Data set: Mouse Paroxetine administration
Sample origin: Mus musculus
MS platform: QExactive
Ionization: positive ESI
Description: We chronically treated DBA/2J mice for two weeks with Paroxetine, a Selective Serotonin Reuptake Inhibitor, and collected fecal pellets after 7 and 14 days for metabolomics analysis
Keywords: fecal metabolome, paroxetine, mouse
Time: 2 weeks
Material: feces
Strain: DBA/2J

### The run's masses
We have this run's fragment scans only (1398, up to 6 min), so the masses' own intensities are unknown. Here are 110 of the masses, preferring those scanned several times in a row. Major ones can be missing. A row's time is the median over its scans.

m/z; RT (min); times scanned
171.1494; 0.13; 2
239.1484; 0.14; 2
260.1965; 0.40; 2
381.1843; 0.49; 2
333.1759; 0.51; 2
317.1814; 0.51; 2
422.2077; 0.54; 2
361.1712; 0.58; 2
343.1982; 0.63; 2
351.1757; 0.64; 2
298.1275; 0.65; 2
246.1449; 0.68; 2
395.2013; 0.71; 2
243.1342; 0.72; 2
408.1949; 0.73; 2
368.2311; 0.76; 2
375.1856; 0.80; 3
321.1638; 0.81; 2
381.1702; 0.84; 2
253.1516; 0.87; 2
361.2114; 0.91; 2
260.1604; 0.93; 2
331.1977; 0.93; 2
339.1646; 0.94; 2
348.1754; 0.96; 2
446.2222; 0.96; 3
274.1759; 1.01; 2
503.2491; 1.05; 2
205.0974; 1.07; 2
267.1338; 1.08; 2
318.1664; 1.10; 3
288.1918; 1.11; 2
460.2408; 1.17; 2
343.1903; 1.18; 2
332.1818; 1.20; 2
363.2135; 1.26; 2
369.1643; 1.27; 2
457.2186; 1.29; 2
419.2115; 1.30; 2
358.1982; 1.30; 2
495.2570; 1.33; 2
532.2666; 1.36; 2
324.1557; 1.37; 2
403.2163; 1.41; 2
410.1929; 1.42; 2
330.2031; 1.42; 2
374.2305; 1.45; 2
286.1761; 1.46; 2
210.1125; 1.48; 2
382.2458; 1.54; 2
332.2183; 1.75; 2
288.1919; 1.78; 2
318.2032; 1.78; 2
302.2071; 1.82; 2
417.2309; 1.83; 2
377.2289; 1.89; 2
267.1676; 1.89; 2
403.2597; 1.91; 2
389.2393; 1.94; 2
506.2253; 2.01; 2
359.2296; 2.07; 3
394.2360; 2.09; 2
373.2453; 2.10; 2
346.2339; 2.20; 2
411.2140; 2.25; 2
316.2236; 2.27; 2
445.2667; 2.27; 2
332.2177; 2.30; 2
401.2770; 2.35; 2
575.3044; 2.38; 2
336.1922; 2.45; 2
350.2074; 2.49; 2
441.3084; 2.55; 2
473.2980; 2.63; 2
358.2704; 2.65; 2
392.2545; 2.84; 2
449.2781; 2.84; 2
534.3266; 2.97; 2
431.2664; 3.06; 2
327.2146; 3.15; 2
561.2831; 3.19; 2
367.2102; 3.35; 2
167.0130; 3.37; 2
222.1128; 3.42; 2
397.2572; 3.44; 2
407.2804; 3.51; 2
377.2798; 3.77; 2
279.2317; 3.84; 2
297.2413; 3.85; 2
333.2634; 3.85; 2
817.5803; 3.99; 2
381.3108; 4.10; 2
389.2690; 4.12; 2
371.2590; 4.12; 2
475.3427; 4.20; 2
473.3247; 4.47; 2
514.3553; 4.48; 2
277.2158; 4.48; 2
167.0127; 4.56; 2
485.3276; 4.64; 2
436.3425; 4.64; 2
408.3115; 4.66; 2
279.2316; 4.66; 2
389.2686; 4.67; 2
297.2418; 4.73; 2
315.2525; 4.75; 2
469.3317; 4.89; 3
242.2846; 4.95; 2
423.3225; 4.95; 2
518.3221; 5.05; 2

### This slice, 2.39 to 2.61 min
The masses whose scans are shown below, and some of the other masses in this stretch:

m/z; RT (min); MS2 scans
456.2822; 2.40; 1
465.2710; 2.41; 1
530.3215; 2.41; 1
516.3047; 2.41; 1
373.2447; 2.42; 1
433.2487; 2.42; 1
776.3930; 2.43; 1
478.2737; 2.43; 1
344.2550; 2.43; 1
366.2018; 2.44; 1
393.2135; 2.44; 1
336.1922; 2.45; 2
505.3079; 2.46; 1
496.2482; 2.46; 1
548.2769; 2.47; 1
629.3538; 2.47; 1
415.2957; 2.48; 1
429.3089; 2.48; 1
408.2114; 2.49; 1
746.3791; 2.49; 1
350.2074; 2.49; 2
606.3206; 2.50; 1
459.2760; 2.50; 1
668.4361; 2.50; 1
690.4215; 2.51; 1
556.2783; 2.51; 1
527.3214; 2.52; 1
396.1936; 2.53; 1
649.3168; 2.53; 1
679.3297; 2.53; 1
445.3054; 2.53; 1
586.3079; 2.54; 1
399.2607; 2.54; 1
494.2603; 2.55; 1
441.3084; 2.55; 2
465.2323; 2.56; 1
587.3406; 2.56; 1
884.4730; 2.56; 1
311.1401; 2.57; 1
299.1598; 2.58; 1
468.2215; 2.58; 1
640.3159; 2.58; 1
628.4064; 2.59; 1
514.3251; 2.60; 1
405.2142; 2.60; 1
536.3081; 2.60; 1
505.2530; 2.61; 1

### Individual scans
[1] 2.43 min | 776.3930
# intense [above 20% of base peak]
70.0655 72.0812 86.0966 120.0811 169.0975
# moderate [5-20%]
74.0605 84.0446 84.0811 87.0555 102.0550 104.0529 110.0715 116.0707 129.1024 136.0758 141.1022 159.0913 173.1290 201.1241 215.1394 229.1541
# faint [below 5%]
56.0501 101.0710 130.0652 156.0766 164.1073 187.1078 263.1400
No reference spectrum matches. Formula: undetermined. Fragments with one fitting formula: 159.0913 C10H11N2+, 116.0707 C5H10NO2+, 102.0550 C4H8NO2+, 87.0555 C3H7N2O+, 86.0966 C5H12N+, 84.0811 C5H10N+, 84.0446 C4H6NO+, 74.0605 C3H8NO+, 72.0812 C4H10N+, 70.0655 C4H8N+. Often a marker: 86.0966 (leucine or isoleucine immonium), 84.0811 (lysine or pipecolate immonium), 70.0655 (proline immonium); isomers are possible.

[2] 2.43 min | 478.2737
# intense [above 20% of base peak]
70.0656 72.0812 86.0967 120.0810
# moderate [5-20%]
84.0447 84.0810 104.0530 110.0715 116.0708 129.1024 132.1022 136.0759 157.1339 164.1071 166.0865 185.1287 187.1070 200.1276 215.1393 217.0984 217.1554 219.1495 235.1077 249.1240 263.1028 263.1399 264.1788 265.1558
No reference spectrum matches. Candidate ion formulas, none certain: C25H40N3O4S+, score 0.10. Fragments with one fitting formula: 116.0708 C5H10NO2+, 86.0967 C5H12N+, 84.0810 C5H10N+, 84.0447 C4H6NO+, 72.0812 C4H10N+, 70.0656 C4H8N+. Often a marker: 86.0967 (leucine or isoleucine immonium), 84.0810 (lysine or pipecolate immonium), 70.0656 (proline immonium); isomers are possible.

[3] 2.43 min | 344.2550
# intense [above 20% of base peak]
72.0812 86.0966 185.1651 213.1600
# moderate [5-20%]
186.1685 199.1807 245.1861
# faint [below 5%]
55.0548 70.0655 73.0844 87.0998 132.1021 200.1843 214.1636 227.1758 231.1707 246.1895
Likely formula C17H33N3O4 ([M+H]+, ion C17H34N3O4+). Likely class: Polypeptides.
Peak assignments:
245.1861 C12H25N2O3+ loss of C5H9NO
227.1758 C12H23N2O2+
213.1600 C11H21N2O2+
199.1807 C11H23N2O+
185.1651 C10H21N2O+
86.0966 C5H12N+
72.0812 C4H10N+
Ranked candidates for C17H33N3O4 [M+H]+:
Val-Ile-Ile, CCC(C)C(NC(=O)C(NC(=O)C(N)C(C)C)C(C)CC)C(=O)O, p=6%
Val-Ile-Leu, CCC(C)C(NC(=O)C(N)C(C)C)C(=O)NC(CC(C)C)C(=O)O, p=4%
Val-Leu-Ile, CCC(C)C(NC(=O)C(CC(C)C)NC(=O)C(N)C(C)C)C(=O)O, p=3%
none of these, p=87%

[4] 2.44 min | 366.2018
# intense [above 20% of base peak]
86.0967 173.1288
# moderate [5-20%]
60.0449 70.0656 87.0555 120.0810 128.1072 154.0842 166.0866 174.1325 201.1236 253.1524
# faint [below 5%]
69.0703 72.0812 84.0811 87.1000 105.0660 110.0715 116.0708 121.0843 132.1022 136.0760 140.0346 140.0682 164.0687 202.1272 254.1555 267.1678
[M+H]+ of C18H27N3O5; a weak lead is Ser-Leu-Phe, CC(C)CC(NC(=O)C(N)CO)C(=O)NC(Cc1ccccc1)C(=O)O or something close to it. Likely class: Polypeptides.
Peak assignments:
201.1236 C9H17N2O3+
173.1288 C8H17N2O2+
166.0866 C9H12NO2+
128.1072 C7H14NO+
87.0555 C3H7N2O+
86.0967 C5H12N+
72.0812 C4H10N+
70.0656 C4H8N+
60.0449 C2H6NO+
Ranked candidates for C18H27N3O5 [M+H]+:
Ser-Leu-Phe, CC(C)CC(NC(=O)C(N)CO)C(=O)NC(Cc1ccccc1)C(=O)O, p=26%
Ser-Ile-Phe, CCC(C)C(NC(=O)C(N)CO)C(=O)NC(Cc1ccccc1)C(=O)O, p=7%
none of these, p=67%

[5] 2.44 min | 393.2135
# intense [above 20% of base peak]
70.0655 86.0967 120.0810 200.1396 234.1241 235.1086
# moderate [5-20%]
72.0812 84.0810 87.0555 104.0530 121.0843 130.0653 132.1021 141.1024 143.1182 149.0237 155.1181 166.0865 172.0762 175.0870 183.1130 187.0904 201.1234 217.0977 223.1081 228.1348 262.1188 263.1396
[M+H]+ of C19H28N4O5; a weak lead is Asn-Phe-Leu, CC(C)CC(NC(=O)C(Cc1ccccc1)NC(=O)C(N)CC(N)=O)C(=O)O or something close to it. Likely class: Polypeptides.
Peak assignments:
263.1396 C14H19N2O3+
262.1188 C13H16N3O3+
235.1086 C12H15N2O3+
234.1241 C12H16N3O2+
228.1348 C10H18N3O3+
223.1081 C11H15N2O3+
217.0977 C12H13N2O2+
201.1234 C9H17N2O3+
200.1396 C9H18N3O2+
183.1130 C9H15N2O2+
175.0870 C10H11N2O+
172.0762 C11H10NO+
166.0865 C9H12NO2+
155.1181 C8H15N2O+
149.0237 C8H5O3+
143.1182 C7H15N2O+
141.1024 C7H13N2O+
132.1021 C6H14NO2+
130.0653 C9H8N+
87.0555 C3H7N2O+
86.0967 C5H12N+
84.0810 C5H10N+
72.0812 C4H10N+
70.0655 C4H8N+
Ranked candidates for C19H28N4O5 [M+H]+:
Asn-Phe-Leu, CC(C)CC(NC(=O)C(Cc1ccccc1)NC(=O)C(N)CC(N)=O)C(=O)O, p=32%
Asn-Phe-Ile, CCC(C)C(NC(=O)C(Cc1ccccc1)NC(=O)C(N)CC(N)=O)C(=O)O, p=9%
none of these, p=59%

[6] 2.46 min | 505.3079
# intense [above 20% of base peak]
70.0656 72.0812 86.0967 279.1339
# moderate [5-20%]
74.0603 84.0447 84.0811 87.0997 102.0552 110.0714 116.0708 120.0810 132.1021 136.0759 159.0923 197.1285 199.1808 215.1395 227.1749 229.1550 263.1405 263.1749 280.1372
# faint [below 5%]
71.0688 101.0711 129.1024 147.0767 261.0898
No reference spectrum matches. Candidate ion formulas, none certain: C28H45N2O4S+, score 0.10. Fragments with one fitting formula: 116.0708 C5H10NO2+, 102.0552 C4H8NO2+, 86.0967 C5H12N+, 84.0811 C5H10N+, 84.0447 C4H6NO+, 74.0603 C3H8NO+, 72.0812 C4H10N+, 70.0656 C4H8N+. Often a marker: 86.0967 (leucine or isoleucine immonium), 70.0656 (proline immonium); isomers are possible.

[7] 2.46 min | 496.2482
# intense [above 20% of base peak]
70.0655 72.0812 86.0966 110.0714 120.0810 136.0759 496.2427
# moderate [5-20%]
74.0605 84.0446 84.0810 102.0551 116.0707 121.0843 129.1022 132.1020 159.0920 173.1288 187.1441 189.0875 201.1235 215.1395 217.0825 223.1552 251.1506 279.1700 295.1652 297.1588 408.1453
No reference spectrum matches. Formula: undetermined. Fragments with one fitting formula: 116.0707 C5H10NO2+, 102.0551 C4H8NO2+, 86.0966 C5H12N+, 84.0810 C5H10N+, 84.0446 C4H6NO+, 74.0605 C3H8NO+, 72.0812 C4H10N+, 70.0655 C4H8N+. Often a marker: 86.0966 (leucine or isoleucine immonium), 84.0810 (lysine or pipecolate immonium), 70.0655 (proline immonium); isomers are possible.

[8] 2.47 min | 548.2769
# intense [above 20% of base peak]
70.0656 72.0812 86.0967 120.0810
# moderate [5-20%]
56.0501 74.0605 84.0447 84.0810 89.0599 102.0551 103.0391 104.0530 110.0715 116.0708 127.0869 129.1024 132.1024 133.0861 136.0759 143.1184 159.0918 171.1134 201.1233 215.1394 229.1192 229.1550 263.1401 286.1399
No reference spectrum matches. Formula: undetermined. Fragments with one fitting formula: 159.0918 C10H11N2+, 132.1024 C6H14NO2+, 116.0708 C5H10NO2+, 103.0391 C4H7O3+, 102.0551 C4H8NO2+, 89.0599 C4H9O2+, 86.0967 C5H12N+, 84.0810 C5H10N+, 84.0447 C4H6NO+, 74.0605 C3H8NO+, 72.0812 C4H10N+, 70.0656 C4H8N+, 56.0501 C3H6N+. Often a marker: 89.0599 (polyethylene glycol unit), 86.0967 (leucine or isoleucine immonium), 84.0810 (lysine or pipecolate immonium); isomers are possible.

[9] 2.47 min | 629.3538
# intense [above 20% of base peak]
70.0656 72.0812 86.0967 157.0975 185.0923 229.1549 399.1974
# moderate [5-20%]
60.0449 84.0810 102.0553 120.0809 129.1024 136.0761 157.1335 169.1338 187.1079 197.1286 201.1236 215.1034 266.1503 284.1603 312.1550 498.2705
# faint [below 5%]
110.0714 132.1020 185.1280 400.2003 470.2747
Ion formula probably C28H49N6O10+. Another ion of the same compound would help confirm this.
Peak assignments:
312.1550 C14H22N3O5+
284.1603 C13H22N3O4+
266.1503 C13H20N3O3+
229.1549 C11H21N2O3+
201.1236 C9H17N2O3+
197.1286 C10H17N2O2+
187.1079 C8H15N2O3+
185.1280 C9H17N2O2+
185.0923 C8H13N2O3+
169.1338 C9H17N2O+
157.1335 C8H17N2O+
157.0975 C7H13N2O2+
136.0761 C8H10NO+
132.1020 C6H14NO2+
110.0714 C5H8N3+
102.0553 C4H8NO2+
86.0967 C5H12N+
84.0810 C5H10N+
72.0812 C4H10N+
70.0656 C4H8N+
60.0449 C2H6NO+

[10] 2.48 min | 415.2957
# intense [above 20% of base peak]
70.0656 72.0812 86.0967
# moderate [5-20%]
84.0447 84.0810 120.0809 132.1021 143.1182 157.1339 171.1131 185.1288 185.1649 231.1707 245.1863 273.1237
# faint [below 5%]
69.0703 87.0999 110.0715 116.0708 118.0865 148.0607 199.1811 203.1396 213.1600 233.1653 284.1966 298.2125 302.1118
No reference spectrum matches. Candidate ion formulas, none certain: C25H39N2O3+, score 0.38. Fragments with one fitting formula: 86.0967 C5H12N+, 84.0810 C5H10N+, 84.0447 C4H6NO+, 72.0812 C4H10N+, 70.0656 C4H8N+. Often a marker: 86.0967 (leucine or isoleucine immonium), 70.0656 (proline immonium); isomers are possible.

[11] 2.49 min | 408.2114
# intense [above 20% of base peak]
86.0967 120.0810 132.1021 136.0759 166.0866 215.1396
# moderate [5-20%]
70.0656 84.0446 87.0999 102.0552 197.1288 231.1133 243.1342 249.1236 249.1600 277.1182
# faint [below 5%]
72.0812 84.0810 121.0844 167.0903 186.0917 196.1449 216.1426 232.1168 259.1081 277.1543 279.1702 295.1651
[M+H]+ of C20H29N3O6; a weak lead is Ile-Glu-Phe, CCC(C)C(N)C(=O)NC(CCC(=O)O)C(=O)NC(Cc1ccccc1)C(=O)O or something close to it.
Peak assignments:
277.1182 C14H17N2O4+
249.1600 C14H21N2O2+
249.1236 C13H17N2O3+
243.1342 C11H19N2O4+
231.1133 C13H15N2O2+
215.1396 C10H19N2O3+
197.1288 C10H17N2O2+
186.0917 C12H12NO+
166.0866 C9H12NO2+
136.0759 C8H10NO+
132.1021 C6H14NO2+
102.0552 C4H8NO2+
86.0967 C5H12N+
84.0446 C4H6NO+
72.0812 C4H10N+
70.0656 C4H8N+
Ranked candidates for C20H29N3O6 [M+H]+:
Ile-Glu-Phe, CCC(C)C(N)C(=O)NC(CCC(=O)O)C(=O)NC(Cc1ccccc1)C(=O)O, p=34%
Leu-Glu-Phe, CC(C)CC(N)C(=O)NC(CCC(=O)O)C(=O)NC(Cc1ccccc1)C(=O)O, p=9%
Glu-Ile-Phe, CCC(C)C(NC(=O)C(N)CCC(=O)O)C(=O)NC(Cc1ccccc1)C(=O)O, p=4%
none of these, p=53%

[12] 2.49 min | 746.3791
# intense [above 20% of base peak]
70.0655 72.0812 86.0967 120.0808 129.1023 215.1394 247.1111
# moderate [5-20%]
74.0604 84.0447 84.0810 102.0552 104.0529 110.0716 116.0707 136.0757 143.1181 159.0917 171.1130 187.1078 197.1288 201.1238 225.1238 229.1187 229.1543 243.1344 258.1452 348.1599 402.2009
Ion formula probably C32H56N7O11S+.
Peak assignments:
229.1543 C11H21N2O3+
225.1238 C11H17N2O3+
215.1394 C10H19N2O3+
201.1238 C9H17N2O3+
197.1288 C10H17N2O2+
187.1078 C8H15N2O3+
171.1130 C8H15N2O2+
159.0917 C10H11N2+
143.1181 C7H15N2O+
136.0757 C8H10NO+
116.0707 C5H10NO2+
110.0716 C5H8N3+
104.0529 C4H10NS+
102.0552 C4H8NO2+
86.0967 C5H12N+
84.0810 C5H10N+
84.0447 C4H6NO+
74.0604 C3H8NO+
72.0812 C4H10N+
70.0655 C4H8N+

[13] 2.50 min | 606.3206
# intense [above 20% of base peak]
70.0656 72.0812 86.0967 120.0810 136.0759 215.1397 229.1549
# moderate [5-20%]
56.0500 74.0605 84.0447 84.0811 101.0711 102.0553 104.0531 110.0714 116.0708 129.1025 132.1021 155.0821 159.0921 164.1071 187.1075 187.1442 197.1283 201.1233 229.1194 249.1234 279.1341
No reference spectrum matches. Formula: undetermined. Fragments with one fitting formula: 116.0708 C5H10NO2+, 102.0553 C4H8NO2+, 101.0711 C4H9N2O+, 86.0967 C5H12N+, 84.0811 C5H10N+, 84.0447 C4H6NO+, 74.0605 C3H8NO+, 72.0812 C4H10N+, 70.0656 C4H8N+, 56.0500 C3H6N+. Often a marker: 86.0967 (leucine or isoleucine immonium), 84.0811 (lysine or pipecolate immonium), 70.0656 (proline immonium); isomers are possible.

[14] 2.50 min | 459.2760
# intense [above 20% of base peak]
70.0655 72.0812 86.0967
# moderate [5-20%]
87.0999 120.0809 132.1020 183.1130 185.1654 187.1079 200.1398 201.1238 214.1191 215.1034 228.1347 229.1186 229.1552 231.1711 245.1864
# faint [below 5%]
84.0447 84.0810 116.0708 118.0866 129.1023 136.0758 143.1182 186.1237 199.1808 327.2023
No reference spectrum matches. Formula: undetermined. Fragments with one fitting formula: 86.0967 C5H12N+, 72.0812 C4H10N+, 70.0655 C4H8N+. Often a marker: 86.0967 (leucine or isoleucine immonium), 70.0655 (proline immonium); isomers are possible.

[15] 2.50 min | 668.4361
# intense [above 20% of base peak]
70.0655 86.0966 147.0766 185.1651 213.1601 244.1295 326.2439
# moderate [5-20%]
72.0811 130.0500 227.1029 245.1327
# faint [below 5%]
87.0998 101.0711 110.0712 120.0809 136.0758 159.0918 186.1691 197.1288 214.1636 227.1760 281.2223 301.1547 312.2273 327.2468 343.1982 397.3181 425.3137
Likely formula C32H57N7O8 ([M+H]+, ion C32H58N7O8+).
Peak assignments:
343.1982 C15H27N4O5+
326.2439 C17H32N3O3+
281.2223 C16H29N2O2+
213.1601 C11H21N2O2+
185.1651 C10H21N2O+
147.0766 C5H11N2O3+
130.0500 C5H8NO3+
86.0966 C5H12N+
72.0811 C4H10N+
70.0655 C4H8N+

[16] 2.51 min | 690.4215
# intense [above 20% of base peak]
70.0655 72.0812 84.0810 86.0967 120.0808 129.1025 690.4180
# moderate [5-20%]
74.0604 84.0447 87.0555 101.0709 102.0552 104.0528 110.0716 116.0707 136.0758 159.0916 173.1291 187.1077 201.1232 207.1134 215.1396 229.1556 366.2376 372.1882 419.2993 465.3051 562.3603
Elutes with scan 15, and the two masses fit one molecule, C32H57N7O8, as [M+H]+ there and [M+Na]+ here. That would make the ion C32H57N7NaO8+.
Peak assignments:
690.4180 C32H57N7NaO8+ (precursor)
201.1232 C9H17N2O3+
187.1077 C8H15N2O3+
159.0916 C10H11N2+
136.0758 C8H10NO+
116.0707 C5H10NO2+
110.0716 C5H8N3+
102.0552 C4H8NO2+
101.0709 C4H9N2O+
87.0555 C3H7N2O+
86.0967 C5H12N+
84.0810 C5H10N+
84.0447 C4H6NO+
74.0604 C3H8NO+
72.0812 C4H10N+
70.0655 C4H8N+

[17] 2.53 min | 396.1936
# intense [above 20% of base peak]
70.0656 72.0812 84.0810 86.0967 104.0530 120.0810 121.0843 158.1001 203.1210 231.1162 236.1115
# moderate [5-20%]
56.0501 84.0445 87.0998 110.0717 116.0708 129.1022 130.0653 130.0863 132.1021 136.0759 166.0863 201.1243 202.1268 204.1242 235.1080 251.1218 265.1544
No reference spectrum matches. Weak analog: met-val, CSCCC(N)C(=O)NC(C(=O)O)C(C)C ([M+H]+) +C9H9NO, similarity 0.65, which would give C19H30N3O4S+. Formula: undetermined. Fragments with one fitting formula: 130.0653 C9H8N+, 116.0708 C5H10NO2+, 86.0967 C5H12N+, 84.0810 C5H10N+, 84.0445 C4H6NO+, 72.0812 C4H10N+, 70.0656 C4H8N+, 56.0501 C3H6N+. Often a marker: 86.0967 (leucine or isoleucine immonium), 84.0810 (lysine or pipecolate immonium), 70.0656 (proline immonium); isomers are possible.

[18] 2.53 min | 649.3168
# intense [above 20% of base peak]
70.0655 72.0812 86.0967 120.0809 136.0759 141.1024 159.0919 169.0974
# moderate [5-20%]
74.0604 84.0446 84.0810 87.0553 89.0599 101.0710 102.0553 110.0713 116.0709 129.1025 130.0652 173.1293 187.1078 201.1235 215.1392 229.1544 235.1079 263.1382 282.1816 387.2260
Likely formula C30H44N6O10 ([M+H]+, ion C30H45N6O10+). This scan alone may not settle the call.
Peak assignments:
282.1816 C14H24N3O3+
263.1382 C14H19N2O3+
235.1079 C12H15N2O3+
229.1544 C11H21N2O3+
215.1392 C10H19N2O3+
201.1235 C9H17N2O3+
187.1078 C8H15N2O3+
173.1293 C8H17N2O2+
169.0974 C8H13N2O2+
159.0919 C10H11N2+
141.1024 C7H13N2O+
136.0759 C8H10NO+
130.0652 C9H8N+
116.0709 C5H10NO2+
110.0713 C5H8N3+
102.0553 C4H8NO2+
101.0710 C4H9N2O+
89.0599 C4H9O2+
87.0553 C3H7N2O+
86.0967 C5H12N+
84.0810 C5H10N+
84.0446 C4H6NO+
74.0604 C3H8NO+
72.0812 C4H10N+
70.0655 C4H8N+
Ranked candidates for C30H44N6O10 [M+H]+:
CC(C)CC(NC(=O)C(N)CO)C(=O)NC(CC(=O)O)C(=O)NC(Cc1ccccc1)C(=O)N1CCCC1C(=O)NC(C)C(=O)O (in silico), p=12%
none of these, p=88%

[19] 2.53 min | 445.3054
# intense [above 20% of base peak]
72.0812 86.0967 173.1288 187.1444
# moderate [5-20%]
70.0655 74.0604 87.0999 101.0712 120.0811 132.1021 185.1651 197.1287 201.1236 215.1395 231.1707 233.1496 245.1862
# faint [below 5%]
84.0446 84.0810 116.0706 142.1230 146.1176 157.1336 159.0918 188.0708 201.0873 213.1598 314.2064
Ion formula probably C21H41N4O6+. This scan alone may not settle the call.
Peak assignments:
314.2064 C15H28N3O4+
245.1862 C12H25N2O3+
233.1496 C10H21N2O4+
231.1707 C11H23N2O3+
215.1395 C10H19N2O3+
201.1236 C9H17N2O3+
201.0873 C8H13N2O4+
197.1287 C10H17N2O2+
187.1444 C9H19N2O2+
185.1651 C10H21N2O+
173.1288 C8H17N2O2+
159.0918 C10H11N2+
132.1021 C6H14NO2+
116.0706 C5H10NO2+
101.0712 C4H9N2O+
86.0967 C5H12N+
84.0810 C5H10N+
74.0604 C3H8NO+
72.0812 C4H10N+
70.0655 C4H8N+

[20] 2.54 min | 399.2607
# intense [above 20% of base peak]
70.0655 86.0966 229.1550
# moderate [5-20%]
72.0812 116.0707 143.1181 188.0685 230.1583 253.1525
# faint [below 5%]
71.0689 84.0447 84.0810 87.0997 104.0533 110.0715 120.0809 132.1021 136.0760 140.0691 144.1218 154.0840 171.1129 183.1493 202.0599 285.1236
Likely formula C19H34N4O5 ([M+H]+, ion C19H35N4O5+). Likely class: Polypeptides.
Peak assignments:
253.1525 C8H21N4O5+
229.1550 C11H21N2O3+
171.1129 C8H15N2O2+
143.1181 C7H15N2O+
116.0707 C5H10NO2+
86.0966 C5H12N+
72.0812 C4H10N+
70.0655 C4H8N+
Ranked candidates for C19H34N4O5 [M+H]+:
CCC(C)C(NC(=O)CN)C(=O)NC(C(=O)N1CCCC1C(=O)O)C(C)CC (in silico), p=7%
CCC(C)C(NC(=O)CN)C(=O)NC(CC(C)C)C(=O)N1CCCC1C(=O)O (in silico), p=6%
none of these, p=87%

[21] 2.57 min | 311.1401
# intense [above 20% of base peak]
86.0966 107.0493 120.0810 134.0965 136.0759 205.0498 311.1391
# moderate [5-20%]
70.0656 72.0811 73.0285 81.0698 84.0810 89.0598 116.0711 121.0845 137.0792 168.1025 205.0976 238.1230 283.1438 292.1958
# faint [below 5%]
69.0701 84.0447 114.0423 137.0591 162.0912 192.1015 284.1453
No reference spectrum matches. Candidate ion formulas, none certain: C18H19N2O3+, score 0.16. Fragments with one fitting formula: 134.0965 C9H12N+, 116.0711 C5H10NO2+, 89.0598 C4H9O2+, 86.0966 C5H12N+, 84.0810 C5H10N+, 81.0698 C6H9+, 73.0285 C3H5O2+, 72.0811 C4H10N+, 70.0656 C4H8N+. Often a marker: 86.0966 (leucine or isoleucine immonium), 70.0656 (proline immonium); isomers are possible.

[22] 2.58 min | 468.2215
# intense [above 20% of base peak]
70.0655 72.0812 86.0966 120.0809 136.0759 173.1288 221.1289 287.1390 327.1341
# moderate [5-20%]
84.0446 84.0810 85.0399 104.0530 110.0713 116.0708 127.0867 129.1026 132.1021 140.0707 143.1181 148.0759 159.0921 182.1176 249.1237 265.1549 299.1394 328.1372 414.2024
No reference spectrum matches. Formula: undetermined. Fragments with one fitting formula: 116.0708 C5H10NO2+, 86.0966 C5H12N+, 85.0399 C3H5N2O+, 84.0810 C5H10N+, 84.0446 C4H6NO+, 72.0812 C4H10N+, 70.0655 C4H8N+. Often a marker: 86.0966 (leucine or isoleucine immonium), 84.0810 (lysine or pipecolate immonium), 70.0655 (proline immonium); isomers are possible.

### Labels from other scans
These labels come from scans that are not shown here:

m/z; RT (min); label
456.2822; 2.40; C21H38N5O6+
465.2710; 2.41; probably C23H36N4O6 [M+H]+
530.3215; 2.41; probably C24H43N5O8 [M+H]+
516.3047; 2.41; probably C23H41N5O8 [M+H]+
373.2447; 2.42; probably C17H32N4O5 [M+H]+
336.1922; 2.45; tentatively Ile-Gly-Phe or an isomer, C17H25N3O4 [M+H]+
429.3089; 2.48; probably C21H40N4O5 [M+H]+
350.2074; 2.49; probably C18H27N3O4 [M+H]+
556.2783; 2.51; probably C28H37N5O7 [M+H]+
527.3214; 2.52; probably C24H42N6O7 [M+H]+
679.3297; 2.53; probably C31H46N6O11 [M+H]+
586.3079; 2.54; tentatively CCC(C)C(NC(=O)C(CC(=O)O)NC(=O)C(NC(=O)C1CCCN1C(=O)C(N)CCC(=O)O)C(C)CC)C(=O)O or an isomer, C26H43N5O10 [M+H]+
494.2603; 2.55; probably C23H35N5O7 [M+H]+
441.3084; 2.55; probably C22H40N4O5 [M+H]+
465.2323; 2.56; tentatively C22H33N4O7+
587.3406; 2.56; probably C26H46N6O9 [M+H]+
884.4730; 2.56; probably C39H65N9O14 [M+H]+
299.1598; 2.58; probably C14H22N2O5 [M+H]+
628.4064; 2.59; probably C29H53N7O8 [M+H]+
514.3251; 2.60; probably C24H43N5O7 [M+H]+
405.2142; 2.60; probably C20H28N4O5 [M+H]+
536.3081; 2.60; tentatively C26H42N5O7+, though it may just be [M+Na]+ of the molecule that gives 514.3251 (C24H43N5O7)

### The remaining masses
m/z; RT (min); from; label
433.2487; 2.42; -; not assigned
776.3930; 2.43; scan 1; not assigned
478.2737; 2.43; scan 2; not assigned
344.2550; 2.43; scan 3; probably C17H33N3O4 [M+H]+
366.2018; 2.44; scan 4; tentatively Ser-Leu-Phe or an isomer, C18H27N3O5 [M+H]+
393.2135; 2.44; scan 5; tentatively Asn-Phe-Leu or an isomer, C19H28N4O5 [M+H]+
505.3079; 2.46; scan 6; not assigned
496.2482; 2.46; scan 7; not assigned
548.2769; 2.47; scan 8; not assigned
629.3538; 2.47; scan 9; tentatively C28H49N6O10+
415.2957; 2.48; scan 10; not assigned
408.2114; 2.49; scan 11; tentatively Ile-Glu-Phe or an isomer, C20H29N3O6 [M+H]+
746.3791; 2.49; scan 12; tentatively C32H56N7O11S+
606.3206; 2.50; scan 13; not assigned
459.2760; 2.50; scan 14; not assigned
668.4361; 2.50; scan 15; probably C32H57N7O8 [M+H]+
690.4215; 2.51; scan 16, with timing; probably [M+Na]+ of the molecule that gives 668.4361 (C32H57N7O8)
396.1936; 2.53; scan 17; not assigned
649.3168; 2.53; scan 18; probably C30H44N6O10 [M+H]+
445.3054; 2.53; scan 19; tentatively C21H41N4O6+
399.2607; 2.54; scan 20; probably C19H34N4O5 [M+H]+
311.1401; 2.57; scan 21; not assigned
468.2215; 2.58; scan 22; not assigned
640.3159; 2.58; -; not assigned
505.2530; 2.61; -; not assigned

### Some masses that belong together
- At 2.50 min, 2 masses probably come from one molecule, C32H57N7O8: 668.4361 [M+H]+ and 690.4215 [M+Na]+.